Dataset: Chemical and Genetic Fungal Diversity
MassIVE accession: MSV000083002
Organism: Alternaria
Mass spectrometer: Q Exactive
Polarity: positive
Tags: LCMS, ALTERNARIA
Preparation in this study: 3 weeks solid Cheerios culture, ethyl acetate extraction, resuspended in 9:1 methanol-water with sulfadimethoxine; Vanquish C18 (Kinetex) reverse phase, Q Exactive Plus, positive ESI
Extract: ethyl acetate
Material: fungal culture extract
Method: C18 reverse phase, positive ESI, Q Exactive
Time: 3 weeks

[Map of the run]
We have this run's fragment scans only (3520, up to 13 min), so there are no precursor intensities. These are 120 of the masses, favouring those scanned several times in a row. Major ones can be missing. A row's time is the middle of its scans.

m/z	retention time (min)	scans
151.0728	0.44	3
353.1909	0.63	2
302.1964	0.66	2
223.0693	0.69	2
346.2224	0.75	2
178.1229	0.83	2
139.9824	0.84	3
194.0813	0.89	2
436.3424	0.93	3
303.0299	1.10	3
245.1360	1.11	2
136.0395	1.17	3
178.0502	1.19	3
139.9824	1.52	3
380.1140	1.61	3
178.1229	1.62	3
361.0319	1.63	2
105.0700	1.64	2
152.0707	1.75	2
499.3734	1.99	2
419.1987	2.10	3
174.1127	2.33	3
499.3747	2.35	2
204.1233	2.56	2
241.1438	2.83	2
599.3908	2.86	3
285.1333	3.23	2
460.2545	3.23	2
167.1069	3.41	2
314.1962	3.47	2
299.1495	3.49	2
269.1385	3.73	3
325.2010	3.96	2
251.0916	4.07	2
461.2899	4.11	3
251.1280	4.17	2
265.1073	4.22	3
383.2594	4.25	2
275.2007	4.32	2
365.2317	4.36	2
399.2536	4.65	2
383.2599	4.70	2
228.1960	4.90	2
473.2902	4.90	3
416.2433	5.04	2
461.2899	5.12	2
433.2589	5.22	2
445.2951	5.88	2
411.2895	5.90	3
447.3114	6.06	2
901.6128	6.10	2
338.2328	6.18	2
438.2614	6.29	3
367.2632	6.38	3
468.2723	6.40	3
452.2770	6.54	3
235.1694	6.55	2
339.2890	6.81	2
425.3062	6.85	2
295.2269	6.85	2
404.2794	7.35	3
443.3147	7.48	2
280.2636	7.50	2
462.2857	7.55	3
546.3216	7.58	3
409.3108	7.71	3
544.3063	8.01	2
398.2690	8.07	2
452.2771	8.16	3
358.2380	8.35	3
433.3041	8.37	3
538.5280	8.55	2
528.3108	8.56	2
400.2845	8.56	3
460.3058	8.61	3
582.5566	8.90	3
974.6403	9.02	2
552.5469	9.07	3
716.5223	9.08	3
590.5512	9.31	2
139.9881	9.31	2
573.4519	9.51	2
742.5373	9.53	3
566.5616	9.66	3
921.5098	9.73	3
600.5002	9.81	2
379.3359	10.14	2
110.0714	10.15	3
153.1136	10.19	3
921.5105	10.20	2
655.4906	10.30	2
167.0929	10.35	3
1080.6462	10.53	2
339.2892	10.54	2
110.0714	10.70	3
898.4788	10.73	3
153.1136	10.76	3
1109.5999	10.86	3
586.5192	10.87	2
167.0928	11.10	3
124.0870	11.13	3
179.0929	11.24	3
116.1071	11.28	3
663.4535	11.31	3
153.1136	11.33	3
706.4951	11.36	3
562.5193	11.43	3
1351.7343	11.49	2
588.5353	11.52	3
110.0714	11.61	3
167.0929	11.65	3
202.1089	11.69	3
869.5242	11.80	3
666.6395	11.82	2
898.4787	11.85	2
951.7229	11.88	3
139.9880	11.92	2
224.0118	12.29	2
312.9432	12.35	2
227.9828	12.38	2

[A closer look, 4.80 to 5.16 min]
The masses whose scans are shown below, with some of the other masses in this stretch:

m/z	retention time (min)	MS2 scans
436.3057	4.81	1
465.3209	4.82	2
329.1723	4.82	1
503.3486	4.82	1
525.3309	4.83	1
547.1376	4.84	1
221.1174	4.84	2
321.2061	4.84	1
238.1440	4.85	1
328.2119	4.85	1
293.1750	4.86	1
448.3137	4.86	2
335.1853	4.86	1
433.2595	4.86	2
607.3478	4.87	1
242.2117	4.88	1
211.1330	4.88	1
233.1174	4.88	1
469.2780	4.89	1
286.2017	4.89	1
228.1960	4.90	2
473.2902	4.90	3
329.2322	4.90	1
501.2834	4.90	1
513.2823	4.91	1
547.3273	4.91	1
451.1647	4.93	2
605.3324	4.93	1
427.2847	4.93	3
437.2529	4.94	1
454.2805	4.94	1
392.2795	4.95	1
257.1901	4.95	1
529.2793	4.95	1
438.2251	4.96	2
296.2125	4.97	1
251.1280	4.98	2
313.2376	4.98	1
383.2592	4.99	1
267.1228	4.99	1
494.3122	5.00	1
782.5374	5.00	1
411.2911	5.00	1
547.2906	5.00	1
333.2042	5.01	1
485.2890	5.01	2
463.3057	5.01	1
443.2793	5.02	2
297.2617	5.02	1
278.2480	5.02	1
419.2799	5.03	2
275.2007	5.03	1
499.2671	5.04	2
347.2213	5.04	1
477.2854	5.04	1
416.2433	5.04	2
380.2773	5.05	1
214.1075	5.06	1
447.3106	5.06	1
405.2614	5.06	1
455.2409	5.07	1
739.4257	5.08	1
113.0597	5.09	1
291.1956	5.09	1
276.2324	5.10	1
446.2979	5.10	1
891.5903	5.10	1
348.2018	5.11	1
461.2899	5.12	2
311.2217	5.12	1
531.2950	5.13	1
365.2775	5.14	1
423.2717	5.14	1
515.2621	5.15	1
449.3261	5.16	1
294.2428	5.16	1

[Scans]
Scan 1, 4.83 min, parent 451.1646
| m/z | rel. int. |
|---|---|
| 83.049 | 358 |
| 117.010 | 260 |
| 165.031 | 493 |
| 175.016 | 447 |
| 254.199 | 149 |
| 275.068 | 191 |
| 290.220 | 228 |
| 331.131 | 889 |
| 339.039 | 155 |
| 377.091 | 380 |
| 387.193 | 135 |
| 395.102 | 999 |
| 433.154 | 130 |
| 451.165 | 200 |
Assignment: Tentative composition C19H33O8P2+.
Annotated peaks: 83.049 C5H7O+ | 165.031 C5H10O4P+ | 175.016 C6H8O4P+ | 339.039 C11H17O8P2+ | 377.091 C15H23O7P2+ | 395.102 C15H25O8P2+ | 433.154 C19H31O7P2+ | 451.165 C19H33O8P2+ (precursor)

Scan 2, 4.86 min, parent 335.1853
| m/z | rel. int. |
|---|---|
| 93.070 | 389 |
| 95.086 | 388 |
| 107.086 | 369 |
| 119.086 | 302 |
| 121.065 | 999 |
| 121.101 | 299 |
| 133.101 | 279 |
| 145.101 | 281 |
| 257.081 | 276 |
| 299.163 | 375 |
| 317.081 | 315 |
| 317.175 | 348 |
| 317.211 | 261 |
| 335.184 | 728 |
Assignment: C19H27O5+; most likely C19H26O5 as [M+H]+. No structure assigned.
Annotated peaks: 93.070 C7H9+ | 95.086 C7H11+ | 107.086 C8H11+ | 119.086 C9H11+ | 121.065 C8H9O+ | 133.101 C10H13+ | 145.101 C11H13+ | 299.163 C19H23O3+ | 317.175 C19H25O4+ | 335.184 C19H27O5+ (precursor)

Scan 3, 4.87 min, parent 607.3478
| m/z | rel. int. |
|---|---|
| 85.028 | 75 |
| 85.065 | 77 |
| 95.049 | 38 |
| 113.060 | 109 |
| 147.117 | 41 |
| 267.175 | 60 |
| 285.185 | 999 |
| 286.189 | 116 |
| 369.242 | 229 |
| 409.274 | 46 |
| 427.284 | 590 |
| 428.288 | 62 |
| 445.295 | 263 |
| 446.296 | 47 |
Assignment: C33H51O10+; most likely C33H50O10 as [M+H]+. No structure assigned. Likely class: Steroids and steroid derivatives.
Annotated peaks: 85.028 C4H5O2+ | 85.065 C5H9O+ | 113.060 C6H9O2+ | 147.117 C11H15+ | 267.175 C19H23O+ | 285.185 C19H25O2+ | 369.242 C24H33O3+ | 409.274 C27H37O3+ | 427.284 C27H39O4+ | 445.295 C27H41O5+

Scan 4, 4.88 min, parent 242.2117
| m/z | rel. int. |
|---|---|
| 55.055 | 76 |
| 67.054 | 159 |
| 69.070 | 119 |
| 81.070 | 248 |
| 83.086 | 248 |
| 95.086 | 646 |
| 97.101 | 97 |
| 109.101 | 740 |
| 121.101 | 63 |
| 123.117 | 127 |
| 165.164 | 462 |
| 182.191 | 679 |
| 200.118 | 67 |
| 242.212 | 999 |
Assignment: C14H28NO2+; most likely C14H27NO2 as [M+H]+. No structure assigned.
Annotated peaks: 55.055 C4H7+ | 67.054 C5H7+ | 69.070 C5H9+ | 81.070 C6H9+ | 83.086 C6H11+ | 95.086 C7H11+ | 97.101 C7H13+ | 109.101 C8H13+ | 123.117 C9H15+ | 165.164 C12H21+ | 182.191 C12H24N+ | 242.212 C14H28NO2+ (precursor)

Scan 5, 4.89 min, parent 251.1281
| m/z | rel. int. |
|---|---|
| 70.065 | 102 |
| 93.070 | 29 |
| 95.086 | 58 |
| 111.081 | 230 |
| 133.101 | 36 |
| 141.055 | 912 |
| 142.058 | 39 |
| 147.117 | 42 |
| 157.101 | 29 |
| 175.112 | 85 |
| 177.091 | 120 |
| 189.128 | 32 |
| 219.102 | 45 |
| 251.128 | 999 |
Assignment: C14H19O4+ fits the precursor's mass; [M+H]+ of C14H18O4. Structure not assigned.
Annotated peaks: 95.086 C7H11+ | 111.081 C7H11O+ | 141.055 C7H9O3+ | 147.117 C11H15+ | 175.112 C12H15O+ | 177.091 C11H13O2+ | 219.102 C13H15O3+ | 251.128 C14H19O4+ (precursor)

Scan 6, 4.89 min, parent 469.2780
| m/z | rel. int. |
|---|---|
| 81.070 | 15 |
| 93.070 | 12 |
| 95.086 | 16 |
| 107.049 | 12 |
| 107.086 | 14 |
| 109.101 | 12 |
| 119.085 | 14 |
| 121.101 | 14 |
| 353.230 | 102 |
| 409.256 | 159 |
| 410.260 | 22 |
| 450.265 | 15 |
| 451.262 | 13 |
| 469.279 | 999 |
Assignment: Tentative composition C23H42NaO8+.
Annotated peaks: 81.070 C6H9+ | 93.070 C7H9+ | 95.086 C7H11+ | 107.049 C7H7O+ | 107.086 C8H11+ | 109.101 C8H13+ | 119.085 C9H11+ | 353.230 C18H34NaO5+ | 409.256 C21H38NaO6+ | 469.279 C23H42NaO8+ (precursor)

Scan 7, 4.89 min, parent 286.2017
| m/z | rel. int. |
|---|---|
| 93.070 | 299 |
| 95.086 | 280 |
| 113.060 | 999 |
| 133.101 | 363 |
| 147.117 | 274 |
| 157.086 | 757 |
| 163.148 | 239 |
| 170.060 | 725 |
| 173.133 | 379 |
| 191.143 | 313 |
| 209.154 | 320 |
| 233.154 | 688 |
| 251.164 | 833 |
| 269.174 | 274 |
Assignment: C15H28NO4+; most likely C15H24O4 as [M+NH4]+. No structure assigned.
Annotated peaks: 93.070 C7H9+ | 95.086 C7H11+ | 113.060 C6H9O2+ | 133.101 C10H13+ | 147.117 C11H15+ | 157.086 C8H13O3+ | 163.148 C12H19+ | 173.133 C13H17+ | 191.143 C13H19O+ | 209.154 C13H21O2+ | 233.154 C15H21O2+ | 251.164 C15H23O3+

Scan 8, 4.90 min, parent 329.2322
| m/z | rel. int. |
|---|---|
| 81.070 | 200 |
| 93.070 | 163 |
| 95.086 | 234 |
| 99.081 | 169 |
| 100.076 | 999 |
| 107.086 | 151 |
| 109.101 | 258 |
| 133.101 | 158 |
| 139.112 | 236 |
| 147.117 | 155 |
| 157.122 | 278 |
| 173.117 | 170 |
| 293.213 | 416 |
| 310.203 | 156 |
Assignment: Tentative composition C18H33O5+.
Annotated peaks: 81.070 C6H9+ | 93.070 C7H9+ | 95.086 C7H11+ | 99.081 C6H11O+ | 107.086 C8H11+ | 109.101 C8H13+ | 133.101 C10H13+ | 139.112 C9H15O+ | 147.117 C11H15+ | 157.122 C9H17O2+ | 173.117 C9H17O3+

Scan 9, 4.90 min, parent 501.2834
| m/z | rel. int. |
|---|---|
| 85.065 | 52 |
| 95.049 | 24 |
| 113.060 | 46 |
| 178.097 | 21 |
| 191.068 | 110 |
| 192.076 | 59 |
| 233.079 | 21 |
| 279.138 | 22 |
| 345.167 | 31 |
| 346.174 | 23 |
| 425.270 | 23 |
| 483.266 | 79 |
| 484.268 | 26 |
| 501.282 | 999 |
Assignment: C27H42NaO7+; most likely C27H42O7 as [M+Na]+. No structure assigned. A better scan would help confirm this.
Annotated peaks: 85.065 C5H9O+ | 95.049 C6H7O+ | 113.060 C6H9O2+ | 191.068 C9H12NaO3+ | 233.079 C11H14NaO4+ | 345.167 C18H26NaO5+ | 346.174 C18H27NaO5+• | 425.270 C27H37O4+ | 501.282 C27H42NaO7+ (precursor)

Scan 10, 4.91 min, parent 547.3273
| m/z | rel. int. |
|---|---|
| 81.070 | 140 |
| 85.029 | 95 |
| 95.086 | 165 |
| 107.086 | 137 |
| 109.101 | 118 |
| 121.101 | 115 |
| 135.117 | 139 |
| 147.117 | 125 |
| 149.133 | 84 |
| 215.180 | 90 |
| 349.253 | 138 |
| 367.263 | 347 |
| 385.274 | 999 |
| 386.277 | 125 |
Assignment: C31H47O8+; most likely C31H46O8 as [M+H]+. No structure assigned.
Annotated peaks: 81.070 C6H9+ | 85.029 C4H5O2+ | 95.086 C7H11+ | 107.086 C8H11+ | 109.101 C8H13+ | 135.117 C10H15+ | 147.117 C11H15+ | 149.133 C11H17+ | 215.180 C16H23+ | 349.253 C25H33O+ | 367.263 C25H35O2+ | 385.274 C25H37O3+

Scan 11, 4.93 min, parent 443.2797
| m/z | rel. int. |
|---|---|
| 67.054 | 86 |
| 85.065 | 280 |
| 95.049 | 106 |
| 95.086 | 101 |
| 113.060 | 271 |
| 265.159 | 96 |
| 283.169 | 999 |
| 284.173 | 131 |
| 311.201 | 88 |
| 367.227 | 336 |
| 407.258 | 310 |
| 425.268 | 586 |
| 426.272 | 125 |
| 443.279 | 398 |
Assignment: Composition C27H39O5+; not identified further.
Annotated peaks: 67.054 C5H7+ | 85.065 C5H9O+ | 95.049 C6H7O+ | 95.086 C7H11+ | 113.060 C6H9O2+ | 265.159 C19H21O+ | 283.169 C19H23O2+ | 311.201 C21H27O2+ | 367.227 C24H31O3+ | 407.258 C27H35O3+ | 425.268 C27H37O4+ | 443.279 C27H39O5+ (precursor)

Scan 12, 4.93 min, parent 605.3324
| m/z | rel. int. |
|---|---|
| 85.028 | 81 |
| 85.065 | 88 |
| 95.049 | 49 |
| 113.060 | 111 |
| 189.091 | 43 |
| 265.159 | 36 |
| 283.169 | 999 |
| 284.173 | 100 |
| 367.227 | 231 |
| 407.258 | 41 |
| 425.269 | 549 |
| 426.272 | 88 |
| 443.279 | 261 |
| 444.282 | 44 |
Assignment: C33H49O10+; most likely C33H48O10 as [M+H]+. No structure assigned. Likely class: Steroids and steroid derivatives.
Annotated peaks: 85.028 C4H5O2+ | 85.065 C5H9O+ | 95.049 C6H7O+ | 113.060 C6H9O2+ | 189.091 C12H13O2+ | 283.169 C19H23O2+ | 367.227 C24H31O3+ | 407.258 C27H35O3+ | 425.269 C27H37O4+ | 443.279 C27H39O5+

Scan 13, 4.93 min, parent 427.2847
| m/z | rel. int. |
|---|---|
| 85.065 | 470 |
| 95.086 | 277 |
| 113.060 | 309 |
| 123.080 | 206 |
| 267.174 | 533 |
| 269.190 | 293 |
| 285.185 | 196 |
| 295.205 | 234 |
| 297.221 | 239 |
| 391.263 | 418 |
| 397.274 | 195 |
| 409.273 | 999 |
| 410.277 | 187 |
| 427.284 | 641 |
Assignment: Composition C27H39O4+; not identified further. Likely class: Steroids and steroid derivatives.
Annotated peaks: 85.065 C5H9O+ | 95.086 C7H11+ | 113.060 C6H9O2+ | 123.080 C8H11O+ | 267.174 C19H23O+ | 269.190 C19H25O+ | 285.185 C19H25O2+ | 295.205 C21H27O+ | 297.221 C21H29O+ | 391.263 C27H35O2+ | 397.274 C26H37O3+ | 409.273 C27H37O3+ | 427.284 C27H39O4+ (precursor)

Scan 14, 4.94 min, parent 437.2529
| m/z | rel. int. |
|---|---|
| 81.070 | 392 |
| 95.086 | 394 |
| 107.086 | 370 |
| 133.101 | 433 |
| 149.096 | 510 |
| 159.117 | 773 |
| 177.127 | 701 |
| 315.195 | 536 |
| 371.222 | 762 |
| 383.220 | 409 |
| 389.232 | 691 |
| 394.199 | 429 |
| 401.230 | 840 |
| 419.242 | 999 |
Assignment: Precursor loses H2O to 419.242. Fragments with one fitting formula: 159.117 C12H15+, 149.096 C10H13O+, 133.101 C10H13+, 107.086 C8H11+, 95.086 C7H11+, 81.070 C6H9+. Tentative formulas, best first: C23H34N4NaO3+, score 0.17. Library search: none.

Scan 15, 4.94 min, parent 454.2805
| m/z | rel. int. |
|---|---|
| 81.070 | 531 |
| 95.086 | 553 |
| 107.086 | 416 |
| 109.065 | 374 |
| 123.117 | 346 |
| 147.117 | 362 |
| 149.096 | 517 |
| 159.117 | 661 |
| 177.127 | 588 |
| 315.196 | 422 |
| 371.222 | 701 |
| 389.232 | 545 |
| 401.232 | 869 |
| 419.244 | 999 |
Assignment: C24H40NO7+; most likely C24H36O7 as [M+NH4]+. No structure assigned.
Annotated peaks: 81.070 C6H9+ | 95.086 C7H11+ | 107.086 C8H11+ | 109.065 C7H9O+ | 123.117 C9H15+ | 147.117 C11H15+ | 149.096 C10H13O+ | 159.117 C12H15+ | 177.127 C12H17O+ | 371.222 C23H31O4+ | 389.232 C23H33O5+ | 401.232 C24H33O5+ | 419.244 C24H35O6+

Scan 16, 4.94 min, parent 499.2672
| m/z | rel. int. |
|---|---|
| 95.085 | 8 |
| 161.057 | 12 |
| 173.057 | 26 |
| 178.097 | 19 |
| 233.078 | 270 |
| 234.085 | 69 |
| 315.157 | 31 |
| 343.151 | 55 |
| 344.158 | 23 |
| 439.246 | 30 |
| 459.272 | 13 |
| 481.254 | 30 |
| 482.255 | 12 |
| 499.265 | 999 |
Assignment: C27H40NaO7+; most likely C27H40O7 as [M+Na]+. No structure assigned.
Chance of each structure for C27H40O7 [M+Na]+: asnovolin I, COC(=O)CCC1(C)C(C(C)(C)O)CCC(C)C12CC1(C)C(C)=C(C(=O)OC)C(=O)C(C)=C1O2: 0.13 | none of these: 0.87
Annotated peaks: 161.057 C8H10NaO2+ | 173.057 C9H10NaO2+ | 233.078 C11H14NaO4+ | 315.157 C17H24NaO4+ | 343.151 C18H24NaO5+ | 439.246 C25H36NaO5+ | 499.265 C27H40NaO7+ (precursor)

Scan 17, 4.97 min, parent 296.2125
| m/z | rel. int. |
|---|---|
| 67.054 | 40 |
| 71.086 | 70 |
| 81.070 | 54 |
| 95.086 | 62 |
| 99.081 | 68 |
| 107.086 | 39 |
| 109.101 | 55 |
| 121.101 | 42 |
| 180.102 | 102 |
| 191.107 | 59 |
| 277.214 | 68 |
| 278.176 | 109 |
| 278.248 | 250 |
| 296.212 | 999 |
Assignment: Fragments with one fitting formula: 109.101 C8H13+, 107.086 C8H11+, 95.086 C7H11+, 81.070 C6H9+, 71.086 C5H11+, 67.054 C5H7+. No formula scored well. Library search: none.

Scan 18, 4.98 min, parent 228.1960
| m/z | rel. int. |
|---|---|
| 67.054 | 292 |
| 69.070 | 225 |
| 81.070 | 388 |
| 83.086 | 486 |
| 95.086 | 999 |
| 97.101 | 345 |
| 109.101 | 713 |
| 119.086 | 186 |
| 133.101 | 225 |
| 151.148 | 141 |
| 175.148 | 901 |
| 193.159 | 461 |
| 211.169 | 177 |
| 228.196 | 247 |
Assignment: Composition C13H26NO2+; not identified further. Likely class: Fatty Acyls.
Annotated peaks: 67.054 C5H7+ | 69.070 C5H9+ | 81.070 C6H9+ | 83.086 C6H11+ | 95.086 C7H11+ | 97.101 C7H13+ | 109.101 C8H13+ | 119.086 C9H11+ | 133.101 C10H13+ | 151.148 C11H19+ | 175.148 C13H19+ | 193.159 C13H21O+ | 211.169 C13H23O2+ | 228.196 C13H26NO2+ (precursor)

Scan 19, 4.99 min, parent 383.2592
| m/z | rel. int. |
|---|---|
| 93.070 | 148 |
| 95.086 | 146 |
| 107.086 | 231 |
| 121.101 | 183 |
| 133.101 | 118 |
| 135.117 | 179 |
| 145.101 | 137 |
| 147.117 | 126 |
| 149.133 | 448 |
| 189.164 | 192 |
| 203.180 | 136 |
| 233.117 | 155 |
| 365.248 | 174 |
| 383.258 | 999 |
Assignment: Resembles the [M+H-H2O]+ spectrum of terpestacin (CC1=CCC2(C)C(=O)C(O)=C(C(C)CO)C2CC=C(C)C(O)CCC(C)=CCC1, m/z 385.2737); the precursor differs by -H2. (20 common, 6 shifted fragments) Ion formula C25H35O3+. The scaffold is a hypothesis.
Annotated peaks: 93.070 C7H9+ | 95.086 C7H11+ | 107.086 C8H11+ | 133.101 C10H13+ | 135.117 C10H15+ | 145.101 C11H13+ | 147.117 C11H15+ | 149.133 C11H17+ | 189.164 C14H21+ | 365.248 C25H33O2+ | 383.258 C25H35O3+ (precursor)

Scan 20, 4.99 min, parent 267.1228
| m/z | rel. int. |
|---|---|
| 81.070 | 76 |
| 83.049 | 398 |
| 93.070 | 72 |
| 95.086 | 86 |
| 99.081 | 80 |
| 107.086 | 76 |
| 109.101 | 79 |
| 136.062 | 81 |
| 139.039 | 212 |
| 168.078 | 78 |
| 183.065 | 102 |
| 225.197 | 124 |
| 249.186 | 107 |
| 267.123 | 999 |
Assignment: C14H19O5+; most likely C14H18O5 as [M+H]+. No structure assigned.
Annotated peaks: 81.070 C6H9+ | 83.049 C5H7O+ | 93.070 C7H9+ | 95.086 C7H11+ | 99.081 C6H11O+ | 107.086 C8H11+ | 109.101 C8H13+ | 139.039 C7H7O3+ | 168.078 C9H12O3+• | 183.065 C9H11O4+ | 267.123 C14H19O5+ (precursor)

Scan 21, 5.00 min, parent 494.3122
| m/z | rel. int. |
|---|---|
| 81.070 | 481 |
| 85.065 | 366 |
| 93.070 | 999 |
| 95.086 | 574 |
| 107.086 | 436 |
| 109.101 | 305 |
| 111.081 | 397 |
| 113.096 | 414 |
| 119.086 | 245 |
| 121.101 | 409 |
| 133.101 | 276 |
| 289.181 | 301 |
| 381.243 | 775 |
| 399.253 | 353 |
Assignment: Elutes with scan 16, and the two masses fit one molecule, C27H40O7, as [M+Na]+ there and [M+NH4]+ here. The ion is then C27H44NO7+.
Annotated peaks: 81.070 C6H9+ | 85.065 C5H9O+ | 93.070 C7H9+ | 95.086 C7H11+ | 107.086 C8H11+ | 109.101 C8H13+ | 111.081 C7H11O+ | 113.096 C7H13O+ | 119.086 C9H11+ | 133.101 C10H13+ | 289.181 C18H25O3+ | 381.243 C25H33O3+ | 399.253 C25H35O4+

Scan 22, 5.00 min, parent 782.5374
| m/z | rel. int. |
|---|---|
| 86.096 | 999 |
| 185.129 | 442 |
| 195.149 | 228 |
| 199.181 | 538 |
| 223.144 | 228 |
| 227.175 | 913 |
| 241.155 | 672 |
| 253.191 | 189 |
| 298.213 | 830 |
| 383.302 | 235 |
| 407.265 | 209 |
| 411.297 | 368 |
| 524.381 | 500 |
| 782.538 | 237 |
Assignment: Fragments with one fitting formula: 86.096 C5H12N+. No formula scored well. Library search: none.

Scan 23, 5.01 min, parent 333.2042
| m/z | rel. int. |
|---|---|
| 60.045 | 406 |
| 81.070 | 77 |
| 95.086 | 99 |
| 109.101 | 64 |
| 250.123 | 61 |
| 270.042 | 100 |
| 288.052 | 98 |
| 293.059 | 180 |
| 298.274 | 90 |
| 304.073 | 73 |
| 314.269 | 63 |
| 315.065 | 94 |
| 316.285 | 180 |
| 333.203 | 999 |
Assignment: Tentative composition C18H30NaO4+. A better scan would help confirm this.

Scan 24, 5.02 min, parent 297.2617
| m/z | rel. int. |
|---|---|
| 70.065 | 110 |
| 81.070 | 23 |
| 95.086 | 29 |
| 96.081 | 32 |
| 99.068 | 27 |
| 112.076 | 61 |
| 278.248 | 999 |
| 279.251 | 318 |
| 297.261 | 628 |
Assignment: Composition C18H34NO2+; not identified further. What was isolated is the M+1 isotope of that ion.

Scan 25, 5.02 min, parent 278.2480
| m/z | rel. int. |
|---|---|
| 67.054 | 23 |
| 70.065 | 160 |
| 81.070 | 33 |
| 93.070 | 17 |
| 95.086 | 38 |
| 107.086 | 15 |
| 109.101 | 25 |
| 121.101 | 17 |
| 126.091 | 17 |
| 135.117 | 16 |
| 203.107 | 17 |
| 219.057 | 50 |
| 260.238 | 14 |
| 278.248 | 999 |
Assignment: C18H32NO+; most likely C18H31NO as [M+H]+. No structure assigned. A better scan would help confirm this.
Annotated peaks: 67.054 C5H7+ | 70.065 C4H8N+ | 81.070 C6H9+ | 93.070 C7H9+ | 95.086 C7H11+ | 107.086 C8H11+ | 109.101 C8H13+ | 126.091 C7H12NO+ | 135.117 C10H15+ | 260.238 C18H30N+ | 278.248 C18H32NO+ (precursor)

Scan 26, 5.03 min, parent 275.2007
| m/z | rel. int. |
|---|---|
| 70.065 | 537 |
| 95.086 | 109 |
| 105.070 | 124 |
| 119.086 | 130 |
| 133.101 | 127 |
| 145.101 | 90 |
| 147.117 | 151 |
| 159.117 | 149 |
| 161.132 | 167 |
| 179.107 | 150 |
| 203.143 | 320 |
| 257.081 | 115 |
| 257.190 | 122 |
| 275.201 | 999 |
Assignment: Precursor loses H2O to 257.190. Fragments with one fitting formula: 161.132 C12H17+, 159.117 C12H15+, 147.117 C11H15+, 145.101 C11H13+, 133.101 C10H13+, 119.086 C9H11+, 105.070 C8H9+, 95.086 C7H11+, 70.065 C4H8N+. No formula scored well. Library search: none.

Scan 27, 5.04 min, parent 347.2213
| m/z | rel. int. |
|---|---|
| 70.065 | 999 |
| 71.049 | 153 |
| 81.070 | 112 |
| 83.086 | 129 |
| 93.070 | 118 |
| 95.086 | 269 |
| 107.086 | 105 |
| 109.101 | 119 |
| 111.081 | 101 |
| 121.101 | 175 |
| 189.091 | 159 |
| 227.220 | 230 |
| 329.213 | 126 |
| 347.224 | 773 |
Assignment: Fragments with one fitting formula: 111.081 C7H11O+, 109.101 C8H13+, 107.086 C8H11+, 95.086 C7H11+, 93.070 C7H9+, 83.086 C6H11+, 81.070 C6H9+, 71.049 C4H7O+, 70.065 C4H8N+. No formula scored well. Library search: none.

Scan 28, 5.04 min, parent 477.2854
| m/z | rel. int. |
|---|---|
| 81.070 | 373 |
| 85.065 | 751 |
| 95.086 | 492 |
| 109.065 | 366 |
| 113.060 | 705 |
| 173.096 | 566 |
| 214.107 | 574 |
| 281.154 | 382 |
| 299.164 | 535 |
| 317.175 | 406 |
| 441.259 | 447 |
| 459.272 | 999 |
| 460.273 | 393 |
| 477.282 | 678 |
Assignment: Appears at about the same time as scan 16, and the two masses fit one molecule, C27H40O7, as [M+Na]+ there and [M+H]+ here. Going by this scan only: Fragments with one fitting formula: 113.060 C6H9O2+, 109.065 C7H9O+, 95.086 C7H11+, 85.065 C5H9O+, 81.070 C6H9+. No formula scored well. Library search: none.

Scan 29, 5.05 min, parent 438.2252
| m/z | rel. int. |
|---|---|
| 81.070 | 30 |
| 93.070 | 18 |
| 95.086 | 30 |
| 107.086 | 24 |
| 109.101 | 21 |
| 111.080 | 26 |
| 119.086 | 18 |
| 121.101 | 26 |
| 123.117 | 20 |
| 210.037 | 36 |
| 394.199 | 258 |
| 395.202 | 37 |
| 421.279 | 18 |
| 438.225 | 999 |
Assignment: C24H33NNaO5+; most likely C24H33NO5 as [M+Na]+. No structure assigned.
Annotated peaks: 81.070 C6H9+ | 93.070 C7H9+ | 95.086 C7H11+ | 107.086 C8H11+ | 109.101 C8H13+ | 111.080 C7H11O+ | 119.086 C9H11+ | 123.117 C9H15+ | 210.037 C7H9NNaO5+ | 394.199 C22H29NNaO4+ | 438.225 C24H33NNaO5+ (precursor)

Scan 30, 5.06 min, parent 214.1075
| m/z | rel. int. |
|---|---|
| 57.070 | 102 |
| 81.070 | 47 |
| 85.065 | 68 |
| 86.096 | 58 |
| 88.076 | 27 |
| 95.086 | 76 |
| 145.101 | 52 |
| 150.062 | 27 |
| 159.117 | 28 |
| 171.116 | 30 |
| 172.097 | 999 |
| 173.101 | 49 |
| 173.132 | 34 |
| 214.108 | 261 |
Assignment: Composition C10H16NO4+; not identified further.
Annotated peaks: 57.070 C4H9+ | 81.070 C6H9+ | 85.065 C5H9O+ | 86.096 C5H12N+ | 95.086 C7H11+ | 172.097 C8H14NO3+ | 214.108 C10H16NO4+ (precursor)

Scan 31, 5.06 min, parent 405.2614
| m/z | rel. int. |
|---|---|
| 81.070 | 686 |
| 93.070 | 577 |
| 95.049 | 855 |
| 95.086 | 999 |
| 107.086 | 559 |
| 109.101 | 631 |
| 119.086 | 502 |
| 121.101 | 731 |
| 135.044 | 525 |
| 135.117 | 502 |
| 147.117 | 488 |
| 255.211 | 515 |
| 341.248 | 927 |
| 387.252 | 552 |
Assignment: Precursor loses H2O to 387.252. Fragments with one fitting formula: 147.117 C11H15+, 135.117 C10H15+, 119.086 C9H11+, 109.101 C8H13+, 107.086 C8H11+, 95.086 C7H11+, 95.049 C6H7O+, 93.070 C7H9+, 81.070 C6H9+. No formula scored well. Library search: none.

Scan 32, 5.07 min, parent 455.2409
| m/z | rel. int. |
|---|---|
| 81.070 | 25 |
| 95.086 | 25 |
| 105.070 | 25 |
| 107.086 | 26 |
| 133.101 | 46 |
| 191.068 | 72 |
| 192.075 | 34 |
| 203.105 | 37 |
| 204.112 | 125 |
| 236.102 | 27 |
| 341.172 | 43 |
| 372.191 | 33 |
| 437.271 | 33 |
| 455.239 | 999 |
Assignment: C25H36NaO6+; most likely C25H36O6 as [M+Na]+. No structure assigned.
Annotated peaks: 81.070 C6H9+ | 95.086 C7H11+ | 105.070 C8H9+ | 107.086 C8H11+ | 133.101 C10H13+ | 191.068 C9H12NaO3+ | 203.105 C11H16NaO2+ | 341.172 C19H26NaO4+ | 372.191 C20H29NaO5+• | 455.239 C25H36NaO6+ (precursor)

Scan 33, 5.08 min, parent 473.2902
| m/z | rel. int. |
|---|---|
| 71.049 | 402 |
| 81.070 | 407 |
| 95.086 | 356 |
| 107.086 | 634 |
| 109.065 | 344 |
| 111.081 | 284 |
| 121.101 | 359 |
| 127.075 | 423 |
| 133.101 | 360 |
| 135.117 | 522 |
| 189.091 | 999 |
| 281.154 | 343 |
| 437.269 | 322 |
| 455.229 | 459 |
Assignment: Composition C28H41O6+; not identified further.
Annotated peaks: 71.049 C4H7O+ | 81.070 C6H9+ | 95.086 C7H11+ | 107.086 C8H11+ | 109.065 C7H9O+ | 111.081 C7H11O+ | 127.075 C7H11O2+ | 133.101 C10H13+ | 135.117 C10H15+ | 189.091 C12H13O2+ | 281.154 C19H21O2+ | 437.269 C28H37O4+

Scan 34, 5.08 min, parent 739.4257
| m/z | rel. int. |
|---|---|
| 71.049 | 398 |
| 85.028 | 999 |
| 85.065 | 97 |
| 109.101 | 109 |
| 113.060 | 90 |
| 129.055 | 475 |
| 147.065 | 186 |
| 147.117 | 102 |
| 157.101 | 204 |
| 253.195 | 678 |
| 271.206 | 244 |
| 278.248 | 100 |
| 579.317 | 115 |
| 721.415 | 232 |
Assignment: [M+H]+ of C39H62O13; a weak lead is CC1OC(OC2C(OC3CCC4(C)C(=CCC5C4CCC4(C)C5CC5OC6(CCC(CO)CO6)C(C)C54)C3)OC(CO)C(O)C2O)C(O)C(O)C1O or something close to it. Likely class: Steroids and steroid derivatives.
Annotated peaks: 71.049 C4H7O+ | 85.028 C4H5O2+ | 85.065 C5H9O+ | 109.101 C8H13+ | 113.060 C6H9O2+ | 129.055 C6H9O3+ | 147.065 C6H11O4+ | 147.117 C11H15+ | 157.101 C12H13+ | 253.195 C19H25+ | 271.206 C19H27O+ | 579.317 C31H47O10+ | 721.415 C39H61O12+

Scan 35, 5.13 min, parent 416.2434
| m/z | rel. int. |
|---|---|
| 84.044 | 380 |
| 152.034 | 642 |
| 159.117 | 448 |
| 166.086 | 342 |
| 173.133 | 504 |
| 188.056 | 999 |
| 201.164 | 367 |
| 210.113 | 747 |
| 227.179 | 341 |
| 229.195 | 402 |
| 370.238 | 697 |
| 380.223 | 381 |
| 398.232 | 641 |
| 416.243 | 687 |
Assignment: Appears at about the same time as scan 29, and together they fit one molecule, C24H33NO5, as [M+Na]+ there and [M+H]+ here. So this ion is probably C24H34NO5+.
Annotated peaks: 84.044 C4H6NO+ | 152.034 C7H6NO3+ | 159.117 C12H15+ | 166.086 C9H12NO2+ | 173.133 C13H17+ | 188.056 C7H10NO5+ | 201.164 C15H21+ | 210.113 C11H16NO3+ | 227.179 C17H23+ | 229.195 C17H25+ | 370.238 C23H32NO3+ | 380.223 C24H30NO3+ | 398.232 C24H32NO4+ | 416.243 C24H34NO5+ (precursor)

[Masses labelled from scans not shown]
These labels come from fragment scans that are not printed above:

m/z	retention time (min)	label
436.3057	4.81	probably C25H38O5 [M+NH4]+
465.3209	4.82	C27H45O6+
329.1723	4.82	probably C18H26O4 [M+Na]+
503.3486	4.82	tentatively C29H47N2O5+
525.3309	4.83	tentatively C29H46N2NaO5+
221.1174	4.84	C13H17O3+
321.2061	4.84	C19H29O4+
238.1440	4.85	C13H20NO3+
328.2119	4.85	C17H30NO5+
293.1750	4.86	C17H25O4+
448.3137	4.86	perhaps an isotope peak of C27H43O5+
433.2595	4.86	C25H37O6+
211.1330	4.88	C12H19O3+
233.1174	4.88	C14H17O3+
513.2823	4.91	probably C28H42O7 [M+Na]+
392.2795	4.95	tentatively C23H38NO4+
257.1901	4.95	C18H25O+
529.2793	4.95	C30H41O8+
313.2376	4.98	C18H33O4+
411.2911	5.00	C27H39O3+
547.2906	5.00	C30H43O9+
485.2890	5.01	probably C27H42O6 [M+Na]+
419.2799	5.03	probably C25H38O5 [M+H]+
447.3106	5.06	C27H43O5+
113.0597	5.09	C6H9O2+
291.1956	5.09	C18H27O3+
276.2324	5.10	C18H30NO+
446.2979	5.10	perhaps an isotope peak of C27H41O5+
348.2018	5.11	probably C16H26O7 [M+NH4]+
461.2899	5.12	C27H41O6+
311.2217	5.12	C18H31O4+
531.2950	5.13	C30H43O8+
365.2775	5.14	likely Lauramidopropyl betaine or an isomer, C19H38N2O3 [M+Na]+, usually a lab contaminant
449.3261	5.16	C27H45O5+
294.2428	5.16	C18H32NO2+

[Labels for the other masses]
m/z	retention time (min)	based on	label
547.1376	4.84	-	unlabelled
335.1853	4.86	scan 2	probably C19H26O5 [M+H]+
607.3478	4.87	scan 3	probably C33H50O10 [M+H]+
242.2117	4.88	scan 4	probably C14H27NO2 [M+H]+
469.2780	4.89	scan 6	tentatively C23H42NaO8+
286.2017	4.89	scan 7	probably C15H24O4 [M+NH4]+
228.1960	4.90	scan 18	C13H26NO2+
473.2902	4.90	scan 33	C28H41O6+
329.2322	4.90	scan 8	tentatively C18H33O5+
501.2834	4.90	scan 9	probably C27H42O7 [M+Na]+
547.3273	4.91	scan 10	probably C31H46O8 [M+H]+
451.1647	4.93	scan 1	tentatively C19H33O8P2+
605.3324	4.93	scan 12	probably C33H48O10 [M+H]+
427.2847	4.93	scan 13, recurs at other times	C27H39O4+ (perhaps background, or a peak's tail)
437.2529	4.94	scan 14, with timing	probably [M+H]+ of the molecule that gives 454.2805 (C24H36O7)
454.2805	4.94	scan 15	probably C24H36O7 [M+NH4]+
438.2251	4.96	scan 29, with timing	probably [M+Na]+ of the molecule that gives 416.2433 (C24H33NO5)
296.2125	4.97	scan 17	unlabelled
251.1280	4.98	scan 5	probably C14H18O4 [M+H]+
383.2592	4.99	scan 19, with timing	probably [M+H-2H2O]+ of the molecule that gives 419.2799 (C25H38O5)
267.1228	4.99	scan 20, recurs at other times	probably C14H18O5 [M+H]+ (perhaps background, or a peak's tail)
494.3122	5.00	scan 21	probably C27H40O7 [M+NH4]+
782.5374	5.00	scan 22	unlabelled
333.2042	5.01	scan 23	tentatively C18H30NaO4+
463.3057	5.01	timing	probably [M+H]+ of the molecule that gives 485.2890 (C27H42O6)
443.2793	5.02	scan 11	C27H39O5+
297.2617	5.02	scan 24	perhaps an isotope peak of C18H34NO2+
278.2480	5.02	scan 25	probably C18H31NO [M+H]+
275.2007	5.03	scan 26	unlabelled
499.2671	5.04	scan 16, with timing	probably [M+Na]+ of the molecule that gives 494.3122 (C27H40O7)
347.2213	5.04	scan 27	unlabelled
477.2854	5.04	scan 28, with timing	probably [M+H]+ of the molecule that gives 494.3122 (C27H40O7)
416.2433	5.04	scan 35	probably C24H33NO5 [M+H]+
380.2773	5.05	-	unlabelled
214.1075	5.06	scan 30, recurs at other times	C10H16NO4+ (perhaps background, or a peak's tail)
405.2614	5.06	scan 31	unlabelled
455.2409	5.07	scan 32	probably C25H36O6 [M+Na]+
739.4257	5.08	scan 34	tentatively CC1OC(OC2C(OC3CCC4(C)C(=CCC5C4CCC4(C)C5CC5OC6(CCC(CO)CO6)C(C)C54)C3)OC(CO)C(O)C2O)C(O)C(O)C1O or an isomer, C39H62O13 [M+H]+
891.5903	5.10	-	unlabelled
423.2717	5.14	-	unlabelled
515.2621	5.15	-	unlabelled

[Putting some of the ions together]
- At 4.94 min, 2 masses probably come from one molecule, C24H36O7: 454.2805 [M+NH4]+ and 437.2529 [M+H]+.
- At 5.00 min, 3 masses probably come from one molecule, C27H40O7: 494.3122 [M+NH4]+, 477.2854 [M+H]+ and 499.2671 [M+Na]+.
- At 5.01 min, 2 masses probably come from one molecule, C27H42O6: 485.2890 [M+Na]+ and 463.3057 [M+H]+.
- At 5.03 min, 2 masses probably come from one molecule, C25H38O5: 419.2799 [M+H]+ and 383.2592 [M+H-2H2O]+.
- At 5.04 min, 2 masses probably come from one molecule, C24H33NO5: 416.2433 [M+H]+ and 438.2251 [M+Na]+.